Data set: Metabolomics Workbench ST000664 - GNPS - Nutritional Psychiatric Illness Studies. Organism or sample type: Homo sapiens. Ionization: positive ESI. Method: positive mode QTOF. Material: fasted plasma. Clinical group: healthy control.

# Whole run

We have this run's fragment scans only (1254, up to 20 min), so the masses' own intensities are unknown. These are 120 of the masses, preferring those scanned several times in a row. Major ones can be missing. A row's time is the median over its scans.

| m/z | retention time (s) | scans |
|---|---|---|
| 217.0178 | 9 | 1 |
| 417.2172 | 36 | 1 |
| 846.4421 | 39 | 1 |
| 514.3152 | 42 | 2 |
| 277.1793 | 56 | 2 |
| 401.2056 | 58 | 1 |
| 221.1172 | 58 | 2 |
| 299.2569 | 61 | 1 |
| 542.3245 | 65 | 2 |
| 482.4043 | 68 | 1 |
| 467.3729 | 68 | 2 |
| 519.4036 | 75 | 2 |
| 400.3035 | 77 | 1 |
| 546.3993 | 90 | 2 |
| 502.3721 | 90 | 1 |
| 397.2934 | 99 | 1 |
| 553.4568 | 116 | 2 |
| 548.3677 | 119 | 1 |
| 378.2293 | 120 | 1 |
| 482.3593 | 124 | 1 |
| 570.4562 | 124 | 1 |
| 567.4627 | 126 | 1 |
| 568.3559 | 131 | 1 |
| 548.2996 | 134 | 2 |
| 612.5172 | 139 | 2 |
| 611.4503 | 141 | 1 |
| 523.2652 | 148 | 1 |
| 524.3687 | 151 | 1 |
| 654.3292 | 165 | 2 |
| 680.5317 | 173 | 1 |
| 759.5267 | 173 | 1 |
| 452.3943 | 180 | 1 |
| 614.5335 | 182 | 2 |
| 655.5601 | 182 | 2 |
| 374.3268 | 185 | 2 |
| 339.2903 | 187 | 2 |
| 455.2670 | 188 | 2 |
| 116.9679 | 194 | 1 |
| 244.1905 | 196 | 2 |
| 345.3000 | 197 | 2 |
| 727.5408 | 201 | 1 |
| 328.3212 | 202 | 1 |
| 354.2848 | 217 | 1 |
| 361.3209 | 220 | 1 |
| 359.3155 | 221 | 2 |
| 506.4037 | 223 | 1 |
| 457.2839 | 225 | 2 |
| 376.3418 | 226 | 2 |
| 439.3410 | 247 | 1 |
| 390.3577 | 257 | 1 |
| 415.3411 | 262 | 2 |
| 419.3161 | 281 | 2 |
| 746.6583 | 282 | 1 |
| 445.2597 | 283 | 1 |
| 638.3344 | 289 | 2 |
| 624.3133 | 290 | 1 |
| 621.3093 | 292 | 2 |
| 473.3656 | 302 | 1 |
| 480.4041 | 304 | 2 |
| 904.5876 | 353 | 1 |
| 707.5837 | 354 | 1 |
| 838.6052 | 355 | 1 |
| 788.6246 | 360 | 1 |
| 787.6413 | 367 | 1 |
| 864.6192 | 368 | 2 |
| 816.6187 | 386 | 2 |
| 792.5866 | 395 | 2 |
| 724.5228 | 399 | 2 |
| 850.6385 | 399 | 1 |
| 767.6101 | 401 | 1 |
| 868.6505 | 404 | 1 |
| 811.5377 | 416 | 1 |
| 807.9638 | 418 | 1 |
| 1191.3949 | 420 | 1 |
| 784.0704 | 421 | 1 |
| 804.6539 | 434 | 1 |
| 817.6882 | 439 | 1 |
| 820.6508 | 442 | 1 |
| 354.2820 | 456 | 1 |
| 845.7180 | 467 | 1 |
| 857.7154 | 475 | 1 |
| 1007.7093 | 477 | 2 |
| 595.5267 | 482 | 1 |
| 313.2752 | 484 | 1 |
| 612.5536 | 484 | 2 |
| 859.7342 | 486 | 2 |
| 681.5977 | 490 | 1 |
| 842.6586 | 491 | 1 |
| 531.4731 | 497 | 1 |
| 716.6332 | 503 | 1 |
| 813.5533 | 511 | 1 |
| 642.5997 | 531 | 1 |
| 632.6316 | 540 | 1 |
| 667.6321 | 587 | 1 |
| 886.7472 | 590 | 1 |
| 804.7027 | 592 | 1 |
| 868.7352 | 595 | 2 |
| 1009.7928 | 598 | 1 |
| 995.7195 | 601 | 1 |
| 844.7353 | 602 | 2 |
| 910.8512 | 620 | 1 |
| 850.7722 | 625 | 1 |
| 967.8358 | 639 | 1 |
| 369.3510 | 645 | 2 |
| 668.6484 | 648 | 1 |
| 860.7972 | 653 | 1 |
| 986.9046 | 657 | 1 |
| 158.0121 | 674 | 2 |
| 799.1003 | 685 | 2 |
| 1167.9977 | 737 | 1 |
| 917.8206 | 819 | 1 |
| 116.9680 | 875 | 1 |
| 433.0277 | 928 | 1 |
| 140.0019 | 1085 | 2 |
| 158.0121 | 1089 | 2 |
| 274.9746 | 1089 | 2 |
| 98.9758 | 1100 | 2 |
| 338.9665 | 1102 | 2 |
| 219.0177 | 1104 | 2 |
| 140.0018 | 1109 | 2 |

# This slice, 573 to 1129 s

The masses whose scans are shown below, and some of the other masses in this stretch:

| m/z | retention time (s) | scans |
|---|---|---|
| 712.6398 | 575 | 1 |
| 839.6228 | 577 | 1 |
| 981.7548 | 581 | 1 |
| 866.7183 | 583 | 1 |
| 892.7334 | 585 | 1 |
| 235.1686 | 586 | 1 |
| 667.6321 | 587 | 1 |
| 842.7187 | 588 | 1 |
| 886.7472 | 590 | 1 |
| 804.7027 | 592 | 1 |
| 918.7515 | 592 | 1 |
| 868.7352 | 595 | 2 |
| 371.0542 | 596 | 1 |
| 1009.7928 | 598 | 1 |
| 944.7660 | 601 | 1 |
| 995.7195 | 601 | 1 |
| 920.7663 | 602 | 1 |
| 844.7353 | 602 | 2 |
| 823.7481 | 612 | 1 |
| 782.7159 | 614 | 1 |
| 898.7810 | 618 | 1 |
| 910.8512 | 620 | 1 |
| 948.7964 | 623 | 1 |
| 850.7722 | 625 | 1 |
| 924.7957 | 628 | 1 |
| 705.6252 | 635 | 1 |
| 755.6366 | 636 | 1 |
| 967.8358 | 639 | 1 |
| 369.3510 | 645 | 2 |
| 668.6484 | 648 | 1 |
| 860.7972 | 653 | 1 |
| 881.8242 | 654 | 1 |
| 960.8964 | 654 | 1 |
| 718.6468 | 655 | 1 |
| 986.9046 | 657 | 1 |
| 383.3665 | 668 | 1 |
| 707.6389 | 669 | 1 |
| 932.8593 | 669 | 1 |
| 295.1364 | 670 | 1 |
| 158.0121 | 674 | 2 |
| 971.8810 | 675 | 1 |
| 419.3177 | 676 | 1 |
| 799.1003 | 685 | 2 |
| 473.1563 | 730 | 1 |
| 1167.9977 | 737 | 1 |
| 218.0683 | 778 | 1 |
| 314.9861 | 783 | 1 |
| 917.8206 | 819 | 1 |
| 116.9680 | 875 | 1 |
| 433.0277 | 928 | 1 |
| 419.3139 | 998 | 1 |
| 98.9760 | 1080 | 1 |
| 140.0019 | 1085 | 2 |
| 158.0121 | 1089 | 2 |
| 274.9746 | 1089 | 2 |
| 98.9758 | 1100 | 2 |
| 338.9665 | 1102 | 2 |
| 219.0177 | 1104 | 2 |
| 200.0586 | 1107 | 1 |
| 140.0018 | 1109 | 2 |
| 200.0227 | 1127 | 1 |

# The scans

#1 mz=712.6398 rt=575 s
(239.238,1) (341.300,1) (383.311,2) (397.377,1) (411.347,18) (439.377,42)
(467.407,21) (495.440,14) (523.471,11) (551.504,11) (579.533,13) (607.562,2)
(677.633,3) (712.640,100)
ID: Level 3: TG 40:0 | C43H82O6 | [M+NH4]+. Sum composition; the individual chains are not resolved.
Peak formulas, by exact mass:
712.640 C43H86NO6+ precursor
579.533 C37H71O4+
551.504 C35H67O4+
523.471 C33H63O4+
495.440 C31H59O4+
467.407 C29H55O4+
439.377 C27H51O4+
411.347 C25H47O4+

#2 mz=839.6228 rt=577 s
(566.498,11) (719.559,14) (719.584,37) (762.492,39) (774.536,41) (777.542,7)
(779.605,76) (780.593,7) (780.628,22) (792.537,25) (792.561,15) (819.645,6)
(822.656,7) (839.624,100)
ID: Ion formula probably C47H88N2O8P+.

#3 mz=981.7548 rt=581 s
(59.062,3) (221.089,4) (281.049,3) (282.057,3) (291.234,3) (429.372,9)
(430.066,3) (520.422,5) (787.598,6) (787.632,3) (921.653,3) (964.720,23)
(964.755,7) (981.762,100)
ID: Ion formula probably C56H106N2O9P+. A better scan would help confirm this.

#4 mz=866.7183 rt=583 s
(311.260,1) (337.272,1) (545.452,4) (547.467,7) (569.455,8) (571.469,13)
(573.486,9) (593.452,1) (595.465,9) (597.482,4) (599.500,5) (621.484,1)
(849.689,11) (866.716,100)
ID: Formula only (level 4): ion C55H96NO6+; adduct uncertain.
Peak formulas, by exact mass:
866.716 C55H96NO6+ precursor
599.500 C39H67O4+
595.465 C38H61NO4+•
573.486 C37H65O4+
569.455 C37H61O4+
337.272 C21H37O3+
311.260 C19H35O3+

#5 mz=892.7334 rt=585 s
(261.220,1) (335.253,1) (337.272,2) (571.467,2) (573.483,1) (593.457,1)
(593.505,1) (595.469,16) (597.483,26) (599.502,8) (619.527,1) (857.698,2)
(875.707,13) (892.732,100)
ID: Formula only (level 4): ion C57H98NO6+; adduct uncertain.
Peak formulas, by exact mass:
892.732 C57H98NO6+ precursor
857.698 C57H93O5+ loss of H2O + NH3
599.502 C39H67O4+
595.469 C39H63O4+
337.272 C21H37O3+
261.220 C18H29O+

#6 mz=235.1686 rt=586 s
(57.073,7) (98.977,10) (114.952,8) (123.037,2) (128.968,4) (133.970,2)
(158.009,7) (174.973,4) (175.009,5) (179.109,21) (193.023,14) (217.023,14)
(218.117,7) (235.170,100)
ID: Ion C15H23O2+, likely [M+H]+ of C15H22O2; structure open.

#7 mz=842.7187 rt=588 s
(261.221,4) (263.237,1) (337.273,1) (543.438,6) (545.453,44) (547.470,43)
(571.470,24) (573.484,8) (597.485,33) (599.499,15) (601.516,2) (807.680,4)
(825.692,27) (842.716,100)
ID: The ion is best explained as C53H96NO6+.
Peak formulas, by exact mass:
842.716 C53H96NO6+ precursor
601.516 C39H69O4+
597.485 C39H65O4+
571.470 C37H63O4+
547.470 C35H63O4+
543.438 C35H59O4+
261.221 C18H29O+

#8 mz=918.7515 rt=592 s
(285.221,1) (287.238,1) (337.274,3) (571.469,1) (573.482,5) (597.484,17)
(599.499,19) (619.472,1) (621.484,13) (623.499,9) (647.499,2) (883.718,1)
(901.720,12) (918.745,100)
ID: Level 4: C59H100NO6+.
Peak formulas, by exact mass:
883.718 C59H95O5+ loss of H2O + NH3
621.484 C41H65O4+
619.472 C41H63O4+
337.274 C21H37O3+
287.238 C20H31O+
285.221 C20H29O+

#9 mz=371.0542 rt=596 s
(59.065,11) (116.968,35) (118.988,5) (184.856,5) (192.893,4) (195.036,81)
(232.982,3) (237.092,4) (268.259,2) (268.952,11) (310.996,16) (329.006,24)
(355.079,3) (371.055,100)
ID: Reads as metal adduct ion. A better scan would help confirm this.

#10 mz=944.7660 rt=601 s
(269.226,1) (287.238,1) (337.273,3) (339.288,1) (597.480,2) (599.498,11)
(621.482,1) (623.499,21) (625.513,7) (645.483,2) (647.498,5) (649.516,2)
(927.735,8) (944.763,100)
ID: Formula only (level 4): ion C61H102NO6+; adduct uncertain.
Peak formulas, by exact mass:
944.763 C61H102NO6+ precursor
649.516 C43H69O4+
597.480 C38H63NO4+•
339.288 C21H39O3+
337.273 C21H37O3+
287.238 C20H31O+
269.226 C20H29+

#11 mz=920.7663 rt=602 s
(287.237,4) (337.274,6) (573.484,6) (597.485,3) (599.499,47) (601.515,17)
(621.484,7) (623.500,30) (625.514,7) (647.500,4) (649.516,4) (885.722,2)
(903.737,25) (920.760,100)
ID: Formula only (level 4): ion C59H102NO6+; adduct uncertain.
Peak formulas, by exact mass:
649.516 C43H69O4+
647.500 C43H67O4+
621.484 C41H65O4+
597.485 C39H65O4+
337.274 C21H37O3+
287.237 C20H31O+

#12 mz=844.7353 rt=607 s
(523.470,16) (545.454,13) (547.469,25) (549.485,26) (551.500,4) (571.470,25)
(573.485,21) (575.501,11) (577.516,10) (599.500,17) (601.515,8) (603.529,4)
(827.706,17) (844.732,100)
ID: Formula only (level 4): ion C53H98NO6+; adduct uncertain.
Peak formulas, by exact mass:
844.732 C53H98NO6+ precursor
599.500 C39H67O4+
575.501 C37H67O4+
573.485 C37H65O4+
571.470 C37H63O4+
549.485 C35H65O4+
545.454 C35H61O4+
523.470 C33H63O4+

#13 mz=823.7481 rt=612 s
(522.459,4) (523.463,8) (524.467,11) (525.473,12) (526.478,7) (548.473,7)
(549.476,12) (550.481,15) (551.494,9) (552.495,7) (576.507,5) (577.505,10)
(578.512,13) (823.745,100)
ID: Ion formula probably C50H99N2O6+.
Peak formulas, by exact mass:
823.745 C50H99N2O6+ precursor
578.512 C36H68NO4+
577.505 C36H67NO4+•
550.481 C34H64NO4+
549.476 C34H63NO4+•
524.467 C32H62NO4+

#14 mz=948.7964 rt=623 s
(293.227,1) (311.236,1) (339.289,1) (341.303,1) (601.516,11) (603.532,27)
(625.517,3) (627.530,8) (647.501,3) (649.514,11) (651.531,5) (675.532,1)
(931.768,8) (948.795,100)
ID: Ion formula C61H106NO6+; adduct and structure open. Class: Glycerolipids.
Peak formulas, by exact mass:
948.795 C61H106NO6+ precursor
651.531 C43H71O4+
647.501 C43H67O4+
625.517 C41H69O4+
603.532 C39H71O4+
601.516 C39H69O4+
339.289 C21H39O3+
311.236 C22H31O+

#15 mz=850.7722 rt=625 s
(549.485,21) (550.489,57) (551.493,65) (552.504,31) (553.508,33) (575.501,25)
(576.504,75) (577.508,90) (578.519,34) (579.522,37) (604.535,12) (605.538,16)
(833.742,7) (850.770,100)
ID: Ion formula probably C53H102NO6+. The selected precursor is its M+2 isotope peak.

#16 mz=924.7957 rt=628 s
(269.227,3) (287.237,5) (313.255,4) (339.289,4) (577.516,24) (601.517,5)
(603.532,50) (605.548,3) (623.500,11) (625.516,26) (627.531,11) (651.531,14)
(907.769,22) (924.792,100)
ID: Precursor ion composition C59H106NO6+; no structure assigned.
Peak formulas, by exact mass:
625.516 C41H69O4+
623.500 C41H67O4+
605.548 C39H73O4+
603.532 C39H71O4+
601.517 C39H69O4+
577.516 C37H69O4+
339.289 C21H39O3+
313.255 C22H33O+
287.237 C20H31O+
269.227 C20H29+

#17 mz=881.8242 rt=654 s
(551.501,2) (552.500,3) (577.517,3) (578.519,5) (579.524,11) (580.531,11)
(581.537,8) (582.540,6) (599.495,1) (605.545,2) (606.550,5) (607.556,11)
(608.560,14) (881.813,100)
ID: Ion formula probably C54H109N2O6+. Another ion of the same compound would help confirm this.
Peak formulas, by exact mass:
608.560 C38H74NO4+
605.545 C34H73N2O6+
580.531 C36H70NO4+
577.517 C32H69N2O6+
552.500 C34H66NO4+
551.501 C35H67O4+

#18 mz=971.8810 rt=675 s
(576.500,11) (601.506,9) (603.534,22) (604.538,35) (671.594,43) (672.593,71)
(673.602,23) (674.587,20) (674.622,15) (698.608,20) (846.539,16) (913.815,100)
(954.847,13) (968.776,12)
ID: Ion formula probably C62H116NO6+. The selected precursor is its M+1 isotope peak.

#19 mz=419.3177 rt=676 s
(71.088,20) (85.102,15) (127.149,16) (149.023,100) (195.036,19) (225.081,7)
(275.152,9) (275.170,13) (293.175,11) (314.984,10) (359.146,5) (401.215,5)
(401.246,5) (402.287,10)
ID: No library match. No formula scored well. By mass alone: 127.149 C9H19+, 85.102 C6H13+.

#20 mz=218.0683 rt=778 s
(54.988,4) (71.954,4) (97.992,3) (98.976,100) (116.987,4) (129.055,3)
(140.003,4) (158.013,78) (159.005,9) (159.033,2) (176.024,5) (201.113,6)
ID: Likely calcium adduct ion: CaC7H16NO4+.

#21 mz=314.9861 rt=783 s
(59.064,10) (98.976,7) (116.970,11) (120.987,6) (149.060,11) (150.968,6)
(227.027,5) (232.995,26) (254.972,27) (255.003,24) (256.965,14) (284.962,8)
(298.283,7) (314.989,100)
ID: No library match. No formula scored well.

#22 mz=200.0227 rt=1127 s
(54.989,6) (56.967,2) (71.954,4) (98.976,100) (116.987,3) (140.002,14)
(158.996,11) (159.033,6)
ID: Likely calcium adduct ion: CaC6H10NO4+.

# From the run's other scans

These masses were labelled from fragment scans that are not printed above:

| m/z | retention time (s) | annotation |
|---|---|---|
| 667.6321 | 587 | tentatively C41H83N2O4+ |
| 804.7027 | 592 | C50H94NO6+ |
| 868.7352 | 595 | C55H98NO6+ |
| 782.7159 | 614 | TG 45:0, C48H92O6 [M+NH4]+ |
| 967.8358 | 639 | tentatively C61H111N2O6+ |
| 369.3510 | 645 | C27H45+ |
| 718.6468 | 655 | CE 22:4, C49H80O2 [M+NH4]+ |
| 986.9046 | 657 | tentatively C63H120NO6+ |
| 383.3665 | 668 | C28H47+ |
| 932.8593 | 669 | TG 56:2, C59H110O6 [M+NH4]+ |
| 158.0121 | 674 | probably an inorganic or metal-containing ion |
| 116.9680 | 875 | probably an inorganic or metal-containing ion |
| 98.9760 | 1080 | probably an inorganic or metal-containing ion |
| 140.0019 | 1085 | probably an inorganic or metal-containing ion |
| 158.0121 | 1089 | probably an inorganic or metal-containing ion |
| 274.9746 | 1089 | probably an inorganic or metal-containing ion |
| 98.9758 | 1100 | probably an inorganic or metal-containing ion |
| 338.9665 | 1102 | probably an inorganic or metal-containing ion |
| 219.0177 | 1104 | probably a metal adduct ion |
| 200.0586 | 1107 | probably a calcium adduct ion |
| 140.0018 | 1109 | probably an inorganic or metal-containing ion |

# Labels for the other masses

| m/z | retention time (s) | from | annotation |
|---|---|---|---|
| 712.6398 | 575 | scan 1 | TG 40:0, C43H82O6 [M+NH4]+ |
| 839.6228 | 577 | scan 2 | tentatively C47H88N2O8P+ |
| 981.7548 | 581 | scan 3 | tentatively C56H106N2O9P+ |
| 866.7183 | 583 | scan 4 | C55H96NO6+ |
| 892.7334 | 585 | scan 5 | C57H98NO6+ |
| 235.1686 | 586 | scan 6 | probably C15H22O2 [M+H]+ |
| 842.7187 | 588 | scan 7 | C53H96NO6+ |
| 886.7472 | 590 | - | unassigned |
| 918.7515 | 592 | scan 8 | C59H100NO6+ |
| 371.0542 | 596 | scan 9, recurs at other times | probably a metal adduct ion (perhaps background, or a peak's tail) |
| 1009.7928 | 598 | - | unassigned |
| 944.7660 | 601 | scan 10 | C61H102NO6+ |
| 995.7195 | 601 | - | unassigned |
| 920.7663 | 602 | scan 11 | C59H102NO6+ |
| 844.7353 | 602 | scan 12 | C53H98NO6+ |
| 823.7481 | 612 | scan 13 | tentatively C50H99N2O6+ |
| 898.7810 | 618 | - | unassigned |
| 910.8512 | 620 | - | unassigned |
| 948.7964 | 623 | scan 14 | C61H106NO6+ |
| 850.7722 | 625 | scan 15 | perhaps an isotope peak of C53H102NO6+ |
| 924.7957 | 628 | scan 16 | C59H106NO6+ |
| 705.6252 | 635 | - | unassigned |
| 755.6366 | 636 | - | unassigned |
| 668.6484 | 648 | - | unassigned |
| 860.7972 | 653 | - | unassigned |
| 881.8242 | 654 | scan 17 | tentatively C54H109N2O6+ |
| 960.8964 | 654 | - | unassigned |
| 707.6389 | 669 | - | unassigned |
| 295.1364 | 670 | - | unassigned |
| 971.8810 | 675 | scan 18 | perhaps an isotope peak of C62H116NO6+ |
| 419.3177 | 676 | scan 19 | unassigned |
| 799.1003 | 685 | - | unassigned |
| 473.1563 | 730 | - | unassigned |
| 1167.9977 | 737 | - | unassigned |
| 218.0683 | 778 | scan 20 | probably a calcium adduct ion |
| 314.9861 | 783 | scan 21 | unassigned |
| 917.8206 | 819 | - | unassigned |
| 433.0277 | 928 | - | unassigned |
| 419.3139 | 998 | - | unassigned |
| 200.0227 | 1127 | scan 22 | probably a calcium adduct ion |